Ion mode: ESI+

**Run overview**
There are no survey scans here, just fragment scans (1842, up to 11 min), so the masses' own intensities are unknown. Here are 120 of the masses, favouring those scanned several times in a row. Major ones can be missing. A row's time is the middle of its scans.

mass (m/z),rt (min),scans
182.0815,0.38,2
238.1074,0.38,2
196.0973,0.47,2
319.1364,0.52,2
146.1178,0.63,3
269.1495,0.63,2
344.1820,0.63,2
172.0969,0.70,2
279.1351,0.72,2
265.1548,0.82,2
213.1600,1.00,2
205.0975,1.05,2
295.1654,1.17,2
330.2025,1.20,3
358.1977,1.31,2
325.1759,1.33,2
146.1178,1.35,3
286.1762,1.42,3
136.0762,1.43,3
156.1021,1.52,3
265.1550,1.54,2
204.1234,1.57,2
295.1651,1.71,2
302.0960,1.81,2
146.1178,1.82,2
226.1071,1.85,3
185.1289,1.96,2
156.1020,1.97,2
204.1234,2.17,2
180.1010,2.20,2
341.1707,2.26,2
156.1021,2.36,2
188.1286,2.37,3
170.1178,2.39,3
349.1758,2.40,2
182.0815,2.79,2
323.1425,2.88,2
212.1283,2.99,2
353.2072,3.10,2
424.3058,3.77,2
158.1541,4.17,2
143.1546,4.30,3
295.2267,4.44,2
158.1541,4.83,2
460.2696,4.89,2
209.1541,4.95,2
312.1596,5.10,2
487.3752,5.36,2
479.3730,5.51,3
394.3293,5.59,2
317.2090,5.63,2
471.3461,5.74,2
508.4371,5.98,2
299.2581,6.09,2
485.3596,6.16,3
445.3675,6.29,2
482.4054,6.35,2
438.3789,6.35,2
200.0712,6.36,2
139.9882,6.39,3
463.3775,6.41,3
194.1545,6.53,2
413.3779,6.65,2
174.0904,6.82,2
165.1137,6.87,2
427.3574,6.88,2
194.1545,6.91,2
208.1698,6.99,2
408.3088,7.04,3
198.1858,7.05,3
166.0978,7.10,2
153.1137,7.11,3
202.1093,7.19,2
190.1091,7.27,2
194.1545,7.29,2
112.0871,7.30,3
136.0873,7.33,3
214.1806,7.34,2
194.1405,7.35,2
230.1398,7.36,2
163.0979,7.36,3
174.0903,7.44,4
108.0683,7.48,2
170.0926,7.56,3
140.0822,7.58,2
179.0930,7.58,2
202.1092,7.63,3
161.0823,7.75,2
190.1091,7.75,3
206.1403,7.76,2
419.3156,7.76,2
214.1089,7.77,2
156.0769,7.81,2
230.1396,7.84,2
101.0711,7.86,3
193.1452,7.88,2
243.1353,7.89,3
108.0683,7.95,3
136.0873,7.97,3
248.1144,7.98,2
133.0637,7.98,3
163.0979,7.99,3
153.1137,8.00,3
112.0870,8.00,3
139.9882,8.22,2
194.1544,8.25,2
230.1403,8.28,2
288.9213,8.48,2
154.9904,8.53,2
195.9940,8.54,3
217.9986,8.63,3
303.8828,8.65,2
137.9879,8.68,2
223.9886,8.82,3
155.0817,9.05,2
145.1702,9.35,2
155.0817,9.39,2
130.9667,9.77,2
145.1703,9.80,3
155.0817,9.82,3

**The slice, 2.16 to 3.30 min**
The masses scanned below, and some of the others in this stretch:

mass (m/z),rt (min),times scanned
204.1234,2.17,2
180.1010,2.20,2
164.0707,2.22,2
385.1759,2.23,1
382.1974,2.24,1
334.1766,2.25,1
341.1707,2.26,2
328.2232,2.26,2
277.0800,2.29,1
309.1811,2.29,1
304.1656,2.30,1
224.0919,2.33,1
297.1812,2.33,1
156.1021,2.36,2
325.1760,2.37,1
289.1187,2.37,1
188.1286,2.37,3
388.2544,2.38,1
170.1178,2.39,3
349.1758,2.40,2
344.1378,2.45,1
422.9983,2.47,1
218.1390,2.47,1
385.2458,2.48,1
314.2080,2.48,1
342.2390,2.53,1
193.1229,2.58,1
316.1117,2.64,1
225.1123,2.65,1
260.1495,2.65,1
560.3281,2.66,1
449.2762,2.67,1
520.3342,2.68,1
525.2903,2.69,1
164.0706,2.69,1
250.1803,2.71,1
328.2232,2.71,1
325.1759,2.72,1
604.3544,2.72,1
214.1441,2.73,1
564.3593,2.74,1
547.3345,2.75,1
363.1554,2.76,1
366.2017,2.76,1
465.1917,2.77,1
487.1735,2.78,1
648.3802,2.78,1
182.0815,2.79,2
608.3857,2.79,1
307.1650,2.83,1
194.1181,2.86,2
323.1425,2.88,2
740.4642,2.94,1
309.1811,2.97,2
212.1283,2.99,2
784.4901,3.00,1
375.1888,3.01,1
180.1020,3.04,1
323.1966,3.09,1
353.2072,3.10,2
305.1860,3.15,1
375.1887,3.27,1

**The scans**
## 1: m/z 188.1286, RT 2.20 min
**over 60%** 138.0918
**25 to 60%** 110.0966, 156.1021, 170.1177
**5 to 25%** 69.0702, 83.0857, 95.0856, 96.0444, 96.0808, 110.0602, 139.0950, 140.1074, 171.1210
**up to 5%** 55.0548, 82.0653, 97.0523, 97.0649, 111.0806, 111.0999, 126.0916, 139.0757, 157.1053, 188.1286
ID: The ion is C9H18NO3+.
Fragment ions: 69.0702: C5H9+; 83.0857: C6H11+; 95.0856: C7H11+ loss of C2H7NO3; 96.0444: C5H6NO+; 96.0808: C6H10N+ loss of C3H8O3; 97.0649: C6H9O+ loss of C3H9NO2; 110.0602: C6H8NO+; 110.0966: C7H12N+ loss of C2H6O3; 138.0918: C8H12NO+; 140.1074: C8H14NO+ loss of CH4O2; 156.1021: C8H14NO2+ loss of CH4O; 170.1177: C9H16NO2+ loss of H2O; 188.1286: precursor

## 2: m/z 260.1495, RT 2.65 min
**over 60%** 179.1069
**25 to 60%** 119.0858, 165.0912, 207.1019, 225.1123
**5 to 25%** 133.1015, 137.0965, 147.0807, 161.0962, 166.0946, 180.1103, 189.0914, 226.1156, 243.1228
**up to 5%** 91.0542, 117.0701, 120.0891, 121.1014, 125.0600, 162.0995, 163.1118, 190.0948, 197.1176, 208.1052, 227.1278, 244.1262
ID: The ion is C12H22NO5+.
Fragment ions: 119.0858: C9H11+; 121.1014: C9H13+; 133.1015: C10H13+; 137.0965: C9H13O+; 147.0807: C10H11O+; 161.0962: C11H13O+; 163.1118: C11H15O+; 165.0912: C10H13O2+; 179.1069: C11H15O2+; 189.0914: C12H13O2+; 207.1019: C12H15O3+ loss of 2 H2O + NH3; 225.1123: C12H17O4+ loss of H2O + NH3; 243.1228: C12H19O5+ loss of NH3

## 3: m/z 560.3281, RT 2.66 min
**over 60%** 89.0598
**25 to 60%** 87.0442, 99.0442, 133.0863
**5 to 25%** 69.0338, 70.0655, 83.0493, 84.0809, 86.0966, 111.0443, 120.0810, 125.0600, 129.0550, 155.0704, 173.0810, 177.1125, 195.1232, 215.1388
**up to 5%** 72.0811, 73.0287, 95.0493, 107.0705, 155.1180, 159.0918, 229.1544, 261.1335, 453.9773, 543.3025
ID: Likely formula C24H46O13 ([M+NH4]+, ion C24H50NO13+).
Fragment ions: 69.0338: C4H5O+; 83.0493: C5H7O+; 87.0442: C4H7O2+; 89.0598: C4H9O2+; 95.0493: C6H7O+; 99.0442: C5H7O2+; 111.0443: C6H7O2+; 125.0600: C7H9O2+; 129.0550: C6H9O3+; 133.0863: C6H13O3+; 155.0704: C8H11O3+; 173.0810: C8H13O4+; 177.1125: C8H17O4+; 195.1232: C8H19O5+

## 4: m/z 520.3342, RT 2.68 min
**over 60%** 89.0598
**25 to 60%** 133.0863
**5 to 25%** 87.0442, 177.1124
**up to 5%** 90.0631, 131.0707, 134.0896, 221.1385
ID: [M+NH4]+, C22H46O12, C(COCCOCCOCCO)OCCOCCOCCOCCOCCOCCOCCO, undecaethylene glycol [level 2].
Fragment ions: 87.0442: C4H7O2+; 89.0598: C4H9O2+ (*CCOCCO); 131.0707: C6H11O3+; 133.0863: C6H13O3+ (*CCOCCOCCO); 177.1124: C8H17O4+ (*CCOCCOCCOCCO); 221.1385: C10H21O5+ (*CCOCCOCCOCCOCCO)

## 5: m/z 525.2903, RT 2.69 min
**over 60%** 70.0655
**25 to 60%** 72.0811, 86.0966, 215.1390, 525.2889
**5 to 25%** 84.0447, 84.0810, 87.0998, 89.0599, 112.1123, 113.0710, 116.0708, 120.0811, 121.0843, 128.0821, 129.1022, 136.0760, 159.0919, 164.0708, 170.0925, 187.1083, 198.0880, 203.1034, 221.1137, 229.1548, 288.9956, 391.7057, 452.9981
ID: Elutes with scan 4, and the two masses fit one molecule, C22H46O12, as [M+NH4]+ there and [M+Na]+ here. Without that clue: By mass alone: 170.0925 C7H12N3O2+, 159.0919 C10H11N2+, 136.0760 C8H10NO+, 129.1022 C6H13N2O+, 128.0821 C5H10N3O+, 120.0811 C8H10N+, 116.0708 C5H10NO2+, 113.0710 C5H9N2O+, 112.1123 C7H14N+, 89.0599 C4H9O2+, 86.0966 C5H12N+, 84.0810 C5H10N+, 84.0447 C4H6NO+, 72.0811 C4H10N+, 70.0655 C4H8N+. Possible markers: 136.0760 (tyrosine immonium), 120.0811 (phenylalanine immonium), 86.0966 (leucine or isoleucine immonium).

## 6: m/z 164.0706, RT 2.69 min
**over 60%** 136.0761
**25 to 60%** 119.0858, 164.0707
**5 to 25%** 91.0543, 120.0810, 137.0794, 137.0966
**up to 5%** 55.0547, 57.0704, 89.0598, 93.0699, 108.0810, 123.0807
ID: The ion is C9H10NO2+.
Fragment ions: 91.0543: C7H7+ loss of C2H3NO2; 120.0810: C8H10N+ loss of CO2; 136.0761: C8H10NO+ loss of CO; 164.0707: precursor

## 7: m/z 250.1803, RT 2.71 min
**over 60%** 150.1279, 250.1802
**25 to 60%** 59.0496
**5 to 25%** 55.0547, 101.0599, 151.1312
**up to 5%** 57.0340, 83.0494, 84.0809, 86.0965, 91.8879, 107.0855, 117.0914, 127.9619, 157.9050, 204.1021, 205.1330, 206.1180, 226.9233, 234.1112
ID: The ion is C15H24NO2+.
Fragment ions: 55.0547: C4H7+; 57.0340: C3H5O+; 59.0496: C3H7O+; 83.0494: C5H7O+; 101.0599: C5H9O2+; 117.0914: C6H13O2+; 150.1279: C10H16N+; 206.1180: C12H16NO2+ loss of C3H8; 250.1802: precursor

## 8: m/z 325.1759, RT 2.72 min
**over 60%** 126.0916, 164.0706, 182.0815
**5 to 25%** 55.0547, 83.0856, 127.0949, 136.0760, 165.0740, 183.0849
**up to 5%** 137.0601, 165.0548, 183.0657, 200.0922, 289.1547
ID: Ion formula probably C16H25N2O5+.
Fragment ions: 55.0547: C4H7+; 83.0856: C6H11+; 126.0916: C7H12NO+; 136.0760: C8H10NO+; 164.0706: C9H10NO2+; 182.0815: C9H12NO3+

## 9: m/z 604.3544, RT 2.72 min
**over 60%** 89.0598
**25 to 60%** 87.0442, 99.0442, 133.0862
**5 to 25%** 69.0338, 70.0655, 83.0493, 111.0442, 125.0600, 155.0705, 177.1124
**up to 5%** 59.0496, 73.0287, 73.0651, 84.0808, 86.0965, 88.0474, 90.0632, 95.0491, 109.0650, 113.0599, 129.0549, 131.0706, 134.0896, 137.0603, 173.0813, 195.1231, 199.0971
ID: Likely formula C26H50O14 ([M+NH4]+, ion C26H54NO14+).
Fragment ions: 69.0338: C4H5O+; 83.0493: C5H7O+; 87.0442: C4H7O2+; 89.0598: C4H9O2+; 99.0442: C5H7O2+; 111.0442: C6H7O2+; 125.0600: C7H9O2+; 131.0706: C6H11O3+; 133.0862: C6H13O3+; 137.0603: C8H9O2+; 155.0705: C8H11O3+; 177.1124: C8H17O4+
Structure candidates for C26H50O14 [M+NH4]+, most likely first: OCCOCCOCCOCCOCCOC1COC2C(OCCOCCOCCOCCOCCO)COC12 (in silico), p=0.11; OCCOCCOCCOCCOCCOCCOC1COC2C(OCCOCCOCCOCCO)COC12 (in silico), p=0.04; something else, p=0.85

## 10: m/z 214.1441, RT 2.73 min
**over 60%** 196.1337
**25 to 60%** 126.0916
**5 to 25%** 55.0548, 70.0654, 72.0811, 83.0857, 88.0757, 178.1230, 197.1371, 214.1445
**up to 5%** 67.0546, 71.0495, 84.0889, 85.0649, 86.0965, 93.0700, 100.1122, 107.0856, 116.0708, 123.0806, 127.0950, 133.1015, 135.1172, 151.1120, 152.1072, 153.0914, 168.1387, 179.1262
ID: Likely formula C11H19NO3 ([M+H]+, ion C11H20NO3+).
Fragment ions: 55.0548: C4H7+; 70.0654: C4H8N+; 72.0811: C4H10N+; 83.0857: C6H11+; 86.0965: C5H12N+; 88.0757: C4H10NO+; 126.0916: C7H12NO+ loss of C4H8O2; 178.1230: C11H16NO+ loss of 2 H2O; 196.1337: C11H18NO2+ loss of H2O; 214.1445: precursor
Structure candidates for C11H19NO3 [M+H]+, most likely first: CCCC12NC(=O)C(CC)C1(C)OC2O, p=0.06; 3-acetyl-4-hydroxy-5-pentan-2-ylpyrrolidin-2-one, CCCC(C)C1NC(=O)C(C(C)=O)C1O, p=0.04; something else, p=0.90

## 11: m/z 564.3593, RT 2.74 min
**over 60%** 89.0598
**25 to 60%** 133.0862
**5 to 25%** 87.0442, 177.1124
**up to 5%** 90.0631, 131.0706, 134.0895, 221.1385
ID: Neutral formula C24H50O13 ([M+NH4]+); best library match dodecaethylene glycol, SMILES OCCOCCOCCOCCOCCOCCOCCOCCOCCOCCOCCOCCO. A positional isomer or stereoisomer could give the same spectrum.
Fragment ions: 87.0442: C4H7O2+; 89.0598: C4H9O2+ (*CCOCCO); 131.0706: C6H11O3+; 133.0862: C6H13O3+ (*CCOCCOCCO); 177.1124: C8H17O4+ (*CCOCCOCCOCCO); 221.1385: C10H21O5+ (*CCOCCOCCOCCOCCO)

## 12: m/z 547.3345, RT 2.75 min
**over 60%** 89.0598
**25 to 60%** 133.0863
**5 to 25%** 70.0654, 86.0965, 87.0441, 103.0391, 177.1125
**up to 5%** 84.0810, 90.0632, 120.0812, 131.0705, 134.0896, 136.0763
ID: Appears at about the same time as scan 11, and together they fit one molecule, C24H50O13, as [M+NH4]+ there and [M+H]+ here. Likely dodecaethylene glycol, OCCOCCOCCOCCOCCOCCOCCOCCOCCOCCOCCOCCO (C24H50O13, [M+H]+). Likely class: Organooxygen compounds.
Fragment ions: 87.0441: C4H7O2+; 89.0598: C4H9O2+ (*CCOCCO); 103.0391: C4H7O3+; 133.0863: C6H13O3+ (*CCOCCOCCO); 177.1125: C8H17O4+ (*CCOCCOCCOCCO)
Structure candidates for C24H50O13 [M+H]+, most likely first: dodecaethylene glycol, OCCOCCOCCOCCOCCOCCOCCOCCOCCOCCOCCOCCO, p=0.81; something else, p=0.19

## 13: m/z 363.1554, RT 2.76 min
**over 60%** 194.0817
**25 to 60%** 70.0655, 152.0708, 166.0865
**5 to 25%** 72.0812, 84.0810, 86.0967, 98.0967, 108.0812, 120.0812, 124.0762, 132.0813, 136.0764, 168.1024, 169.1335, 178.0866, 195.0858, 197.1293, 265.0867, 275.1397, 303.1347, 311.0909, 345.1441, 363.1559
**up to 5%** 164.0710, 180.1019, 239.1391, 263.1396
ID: Likely formula C18H22N2O6 ([M+H]+, ion C18H23N2O6+).
Fragment ions: 70.0655: C4H8N+; 72.0812: C4H10N+; 84.0810: C5H10N+; 86.0967: C5H12N+; 98.0967: C6H12N+; 108.0812: C7H10N+; 120.0812: C8H10N+; 124.0762: C7H10NO+; 132.0813: C9H10N+; 136.0764: C8H10NO+; 152.0708: C8H10NO2+; 164.0710: C9H10NO2+; 166.0865: C9H12NO2+; 168.1024: C9H14NO2+; 169.1335: C9H17N2O+; 178.0866: C10H12NO2+; 180.1019: C10H14NO2+; 194.0817: C10H12NO3+; 197.1293: C10H17N2O2+; 239.1391: C12H19N2O3+; 265.0867: C17H13O3+; 275.1397: C15H19N2O3+ loss of C3H4O3; 303.1347: C16H19N2O4+ loss of C2H4O2; 345.1441: C18H21N2O5+ loss of H2O; 363.1559: precursor

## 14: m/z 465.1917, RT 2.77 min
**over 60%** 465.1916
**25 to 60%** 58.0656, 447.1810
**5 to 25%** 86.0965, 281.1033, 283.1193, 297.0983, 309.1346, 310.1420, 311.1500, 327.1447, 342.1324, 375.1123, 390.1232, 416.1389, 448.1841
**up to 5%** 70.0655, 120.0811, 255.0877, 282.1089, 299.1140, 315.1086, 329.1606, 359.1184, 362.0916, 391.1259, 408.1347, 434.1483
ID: [M+H]+ of C20H28N6O5S; a weak lead is CCOc1ccc(S(=O)(=O)NCCNC)cc1-c1nc2c(CCCO)nn(C)c2c(=O)[nH]1 or something close to it.
Fragment ions: 58.0656: C3H8N+; 70.0655: C4H8N+; 86.0965: C5H12N+; 120.0811: C8H10N+; 315.1086: C15H15N4O4+; 342.1324: C17H18N4O4+•; 359.1184: C17H19N4O3S+; 362.0916: C15H16N5O4S+; 375.1123: C17H19N4O4S+ loss of C3H10N2O; 390.1232: C17H20N5O4S+ loss of C3H9NO; 408.1347: C17H22N5O5S+ loss of C3H7N; 416.1389: C19H22N5O4S+; 447.1810: C20H27N6O4S+ loss of H2O; 465.1916: precursor

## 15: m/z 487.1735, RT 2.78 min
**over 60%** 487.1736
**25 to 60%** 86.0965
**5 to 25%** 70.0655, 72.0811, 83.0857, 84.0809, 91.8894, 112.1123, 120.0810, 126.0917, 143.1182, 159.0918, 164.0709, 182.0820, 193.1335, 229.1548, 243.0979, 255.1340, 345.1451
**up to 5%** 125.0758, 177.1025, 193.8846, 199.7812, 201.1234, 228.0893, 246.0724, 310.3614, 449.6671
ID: Comes out with scan 14, and together they fit one molecule, C20H28N6O5S, as [M+H]+ there and [M+Na]+ here. The ion is then C20H28N6NaO5S+.
Fragment ions: 70.0655: C4H8N+; 72.0811: C4H10N+; 83.0857: C6H11+; 84.0809: C5H10N+; 86.0965: C5H12N+; 112.1123: C7H14N+; 120.0810: C8H10N+; 126.0917: C7H12NO+; 143.1182: C7H15N2O+; 159.0918: C10H11N2+; 164.0709: C9H10NO2+; 177.1025: C10H13N2O+; 182.0820: C9H12NO3+; 193.1335: C11H17N2O+; 201.1234: C9H17N2O3+; 229.1548: C11H21N2O3+; 243.0979: C10H15N2O5+; 246.0724: C9H11N4NaO3+•; 487.1736: precursor

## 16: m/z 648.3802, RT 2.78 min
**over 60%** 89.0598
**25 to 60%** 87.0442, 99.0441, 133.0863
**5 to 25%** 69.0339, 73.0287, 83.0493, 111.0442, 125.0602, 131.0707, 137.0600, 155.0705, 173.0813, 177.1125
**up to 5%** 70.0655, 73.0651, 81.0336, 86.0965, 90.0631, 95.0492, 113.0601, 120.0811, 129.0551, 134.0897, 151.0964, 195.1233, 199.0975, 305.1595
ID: Likely formula C28H54O15 ([M+NH4]+, ion C28H58NO15+).
Fragment ions: 69.0339: C4H5O+; 73.0287: C3H5O2+; 83.0493: C5H7O+; 87.0442: C4H7O2+; 89.0598: C4H9O2+; 99.0441: C5H7O2+; 111.0442: C6H7O2+; 125.0602: C7H9O2+; 129.0551: C6H9O3+; 131.0707: C6H11O3+; 133.0863: C6H13O3+; 137.0600: C8H9O2+; 155.0705: C8H11O3+; 173.0813: C8H13O4+; 177.1125: C8H17O4+; 199.0975: C10H15O4+
Structure candidates for C28H54O15 [M+NH4]+, most likely first: OCCOCCOCCOCCOCCOCCOC1COC2C(OCCOCCOCCOCCOCCO)COC12 (in silico), p=0.14; something else, p=0.86

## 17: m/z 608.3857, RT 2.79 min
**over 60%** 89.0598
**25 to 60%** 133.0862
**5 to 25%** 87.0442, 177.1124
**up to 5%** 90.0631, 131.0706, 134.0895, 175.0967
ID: [M+NH4]+ of C26H54O14. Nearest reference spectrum HO-PEG13-OH, OCCOCCOCCOCCOCCOCCOCCOCCOCCOCCOCCOCCOCCO; the fit is partial, so an isomer is as likely.
Fragment ions: 87.0442: C4H7O2+; 89.0598: C4H9O2+; 133.0862: C6H13O3+; 177.1124: C8H17O4+

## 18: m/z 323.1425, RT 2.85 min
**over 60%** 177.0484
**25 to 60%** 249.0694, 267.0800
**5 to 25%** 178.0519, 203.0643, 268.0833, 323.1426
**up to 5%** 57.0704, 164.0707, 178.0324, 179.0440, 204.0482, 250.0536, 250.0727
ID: Likely formula C16H22N2O3S ([M+H]+, ion C16H23N2O3S+).
Fragment ions: 177.0484: C9H9N2S+; 178.0324: C9H8NOS+; 203.0643: C11H11N2S+; 249.0694: C12H13N2O2S+ loss of C4H10O; 267.0800: C12H15N2O3S+ loss of C4H8; 323.1426: precursor

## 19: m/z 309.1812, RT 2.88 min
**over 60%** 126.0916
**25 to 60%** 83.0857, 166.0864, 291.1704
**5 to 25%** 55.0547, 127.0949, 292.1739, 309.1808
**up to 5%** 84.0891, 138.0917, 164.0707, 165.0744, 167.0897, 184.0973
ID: The ion is C16H25N2O4+. A better scan would help confirm this.
Fragment ions: 55.0547: C4H7+; 83.0857: C6H11+; 126.0916: C7H12NO+; 138.0917: C8H12NO+; 166.0864: C9H12NO2+; 291.1704: C16H23N2O3+ loss of H2O; 309.1808: precursor

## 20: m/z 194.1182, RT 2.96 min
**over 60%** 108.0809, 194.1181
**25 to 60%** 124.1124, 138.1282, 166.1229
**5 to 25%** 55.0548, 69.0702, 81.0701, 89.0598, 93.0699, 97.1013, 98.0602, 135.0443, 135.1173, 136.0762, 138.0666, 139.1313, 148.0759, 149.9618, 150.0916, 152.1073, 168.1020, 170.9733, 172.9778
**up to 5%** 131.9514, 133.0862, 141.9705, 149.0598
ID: Ion formula probably C11H16NO2+. A better scan would help confirm this.
Fragment ions: 55.0548: C4H7+; 69.0702: C5H9+; 81.0701: C6H9+; 93.0699: C7H9+; 97.1013: C7H13+ loss of C4H3NO2; 98.0602: C5H8NO+ loss of C6H8O; 108.0809: C7H10N+ loss of C4H6O2; 124.1124: C8H14N+ loss of C3H2O2; 135.0443: C8H7O2+ loss of C3H9N; 135.1173: C10H15+ loss of CHNO2; 136.0762: C8H10NO+ loss of C3H6O; 138.1282: C9H16N+ loss of C2O2; 148.0759: C9H10NO+ loss of C2H6O; 149.0598: C9H9O2+ loss of C2H7N; 150.0916: C9H12NO+ loss of C2H4O; 152.1073: C9H14NO+ loss of C2H2O; 166.1229: C10H16NO+ loss of CO; 168.1020: C9H14NO2+ loss of C2H2; 194.1181: precursor

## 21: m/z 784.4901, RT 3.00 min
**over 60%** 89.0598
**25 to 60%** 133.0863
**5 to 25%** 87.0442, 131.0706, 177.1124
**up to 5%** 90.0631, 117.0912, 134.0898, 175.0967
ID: Likely HO-PEG17-OH, OCCOCCOCCOCCOCCOCCOCCOCCOCCOCCOCCOCCOCCOCCOCCOCCOCCO (C34H70O18, [M+NH4]+).
Fragment ions: 87.0442: C4H7O2+; 89.0598: C4H9O2+ (*CCOCCO); 131.0706: C6H11O3+; 133.0863: C6H13O3+ (*CCOCCOCCO); 177.1124: C8H17O4+ (*CCOCCOCCOCCO)
Structure candidates for C34H70O18 [M+NH4]+, most likely first: HO-PEG17-OH, OCCOCCOCCOCCOCCOCCOCCOCCOCCOCCOCCOCCOCCOCCOCCOCCOCCO, p=0.87; something else, p=0.13

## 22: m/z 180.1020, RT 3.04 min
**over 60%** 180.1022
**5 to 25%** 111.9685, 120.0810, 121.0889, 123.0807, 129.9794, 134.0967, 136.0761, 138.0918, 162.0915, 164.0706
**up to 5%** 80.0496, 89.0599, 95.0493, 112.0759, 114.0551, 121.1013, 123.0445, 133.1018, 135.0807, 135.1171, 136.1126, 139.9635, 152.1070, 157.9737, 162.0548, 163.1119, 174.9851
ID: The ion is C10H14NO2+. A better scan would help confirm this.
Fragment ions: 80.0496: C5H6N+; 95.0493: C6H7O+ loss of C4H7NO; 112.0759: C6H10NO+ loss of C4H4O; 114.0551: C5H8NO2+ loss of C5H6; 120.0810: C8H10N+ loss of C2H4O2; 121.0889: C8H11N+•; 121.1013: C9H13+ loss of CHNO2; 123.0445: C7H7O2+ loss of C3H7N; 123.0807: C8H11O+ loss of C2H3NO; 134.0967: C9H12N+ loss of CH2O2; 135.0807: C9H11O+ loss of CH3NO; 136.0761: C8H10NO+ loss of C2H4O; 136.1126: C9H14N+ loss of CO2; 138.0918: C8H12NO+ loss of C2H2O; 152.1070: C9H14NO+ loss of CO; 162.0915: C10H12NO+ loss of H2O; 164.0706: C9H10NO2+ loss of CH4; 180.1022: precursor

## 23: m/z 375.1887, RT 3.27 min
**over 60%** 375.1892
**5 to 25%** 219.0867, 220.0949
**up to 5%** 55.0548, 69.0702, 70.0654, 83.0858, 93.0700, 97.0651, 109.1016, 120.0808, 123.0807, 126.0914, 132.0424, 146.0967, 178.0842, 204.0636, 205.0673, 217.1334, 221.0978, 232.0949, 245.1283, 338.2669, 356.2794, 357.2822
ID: Ion formula probably C18H28N2NaO5+. This ion alone may not settle the call.
Fragment ions: 55.0548: C4H7+; 69.0702: C5H9+; 70.0654: C4H8N+; 83.0858: C6H11+; 93.0700: C7H9+; 97.0651: C6H9O+; 109.1016: C8H13+; 120.0808: C8H10N+; 123.0807: C8H11O+; 126.0914: C7H12NO+; 132.0424: C6H7NNaO+; 146.0967: C10H12N+; 178.0842: C8H13NNaO2+; 204.0636: C9H11NNaO3+; 217.1334: C13H17N2O+; 219.0867: C10H14NNaO3+•; 220.0949: C10H15NNaO3+; 232.0949: C11H15NNaO3+; 245.1283: C14H17N2O2+; 375.1892: precursor

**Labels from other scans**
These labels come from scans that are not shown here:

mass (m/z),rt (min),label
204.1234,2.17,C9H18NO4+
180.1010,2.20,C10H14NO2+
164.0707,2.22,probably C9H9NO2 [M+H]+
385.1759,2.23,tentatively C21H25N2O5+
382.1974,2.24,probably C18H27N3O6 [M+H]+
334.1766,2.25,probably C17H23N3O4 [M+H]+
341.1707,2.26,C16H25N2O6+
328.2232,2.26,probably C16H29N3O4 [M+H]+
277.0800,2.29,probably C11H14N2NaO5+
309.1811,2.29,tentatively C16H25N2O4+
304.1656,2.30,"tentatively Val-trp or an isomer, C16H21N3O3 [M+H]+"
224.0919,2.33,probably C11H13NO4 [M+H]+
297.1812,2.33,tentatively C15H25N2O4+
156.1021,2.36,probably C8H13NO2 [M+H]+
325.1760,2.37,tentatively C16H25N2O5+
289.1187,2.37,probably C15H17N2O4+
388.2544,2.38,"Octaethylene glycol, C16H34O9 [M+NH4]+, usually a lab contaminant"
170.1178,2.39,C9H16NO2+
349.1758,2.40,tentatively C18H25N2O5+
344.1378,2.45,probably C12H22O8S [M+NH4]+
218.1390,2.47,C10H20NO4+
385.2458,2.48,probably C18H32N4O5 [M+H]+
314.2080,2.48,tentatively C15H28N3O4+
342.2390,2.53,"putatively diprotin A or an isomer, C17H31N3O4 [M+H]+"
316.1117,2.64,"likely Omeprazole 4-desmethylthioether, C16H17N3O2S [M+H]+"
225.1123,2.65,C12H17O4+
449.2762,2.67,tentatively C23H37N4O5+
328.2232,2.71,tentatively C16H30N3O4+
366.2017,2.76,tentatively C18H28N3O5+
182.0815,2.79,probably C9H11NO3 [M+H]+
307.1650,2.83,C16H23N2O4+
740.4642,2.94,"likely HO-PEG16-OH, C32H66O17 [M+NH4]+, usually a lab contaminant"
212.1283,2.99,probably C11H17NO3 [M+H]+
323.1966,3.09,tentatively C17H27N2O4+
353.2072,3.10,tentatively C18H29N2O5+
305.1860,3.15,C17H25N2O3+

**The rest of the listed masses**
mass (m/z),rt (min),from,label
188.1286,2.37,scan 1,C9H18NO3+
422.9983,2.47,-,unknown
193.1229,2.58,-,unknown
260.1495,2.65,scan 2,C12H22NO5+
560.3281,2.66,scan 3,probably C24H46O13 [M+NH4]+
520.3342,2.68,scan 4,"putatively undecaethylene glycol, C22H46O12 [M+NH4]+, usually a lab contaminant"
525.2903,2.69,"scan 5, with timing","probably [M+Na]+ of the molecule that gives 520.3342 (putatively undecaethylene glycol), usually a lab contaminant"
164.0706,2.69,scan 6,C9H10NO2+
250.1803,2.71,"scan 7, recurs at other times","C15H24NO2+ (perhaps background, or a peak's tail)"
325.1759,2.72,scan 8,tentatively C16H25N2O5+
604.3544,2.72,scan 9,probably C26H50O14 [M+NH4]+
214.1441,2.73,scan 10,probably C11H19NO3 [M+H]+
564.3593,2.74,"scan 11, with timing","probably [M+NH4]+ of the molecule that gives 547.3345 (likely dodecaethylene glycol), usually a lab contaminant"
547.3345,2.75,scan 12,"likely dodecaethylene glycol, C24H50O13 [M+H]+, usually a lab contaminant"
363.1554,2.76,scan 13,probably C18H22N2O6 [M+H]+
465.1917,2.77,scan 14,"tentatively CCOc1ccc(S(=O)(=O)NCCNC)cc1-c1nc2c(CCCO)nn(C)c2c(=O)[nH]1 or an isomer, C20H28N6O5S [M+H]+"
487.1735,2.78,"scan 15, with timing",probably [M+Na]+ of the molecule that gives 465.1917 (C20H28N6O5S)
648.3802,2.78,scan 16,probably C28H54O15 [M+NH4]+
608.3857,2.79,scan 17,"tentatively HO-PEG13-OH or an isomer, C26H54O14 [M+NH4]+, usually a lab contaminant"
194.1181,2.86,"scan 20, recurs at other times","tentatively C11H16NO2+ (perhaps background, or a peak's tail)"
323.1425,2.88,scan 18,probably C16H22N2O3S [M+H]+
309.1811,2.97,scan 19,probably C16H25N2O4+
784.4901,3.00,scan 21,"likely HO-PEG17-OH, C34H70O18 [M+NH4]+, usually a lab contaminant"
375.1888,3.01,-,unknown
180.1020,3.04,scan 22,probably C10H14NO2+
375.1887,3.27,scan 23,tentatively C18H28N2NaO5+

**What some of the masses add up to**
- At 2.68 min, 2 masses probably come from one molecule, putatively undecaethylene glycol (C22H46O12), usually a lab contaminant: 520.3342 [M+NH4]+ and 525.2903 [M+Na]+.
- At 2.75 min, 2 masses probably come from one molecule, likely dodecaethylene glycol (C24H50O13), usually a lab contaminant: 547.3345 [M+H]+ and 564.3593 [M+NH4]+.
- At 2.77 min, 2 masses probably come from one molecule, tentatively CCOc1ccc(S(=O)(=O)NCCNC)cc1-c1nc2c(CCCO)nn(C)c2c(=O)[nH]1 or an isomer (C20H28N6O5S): 465.1917 [M+H]+ and 487.1735 [M+Na]+.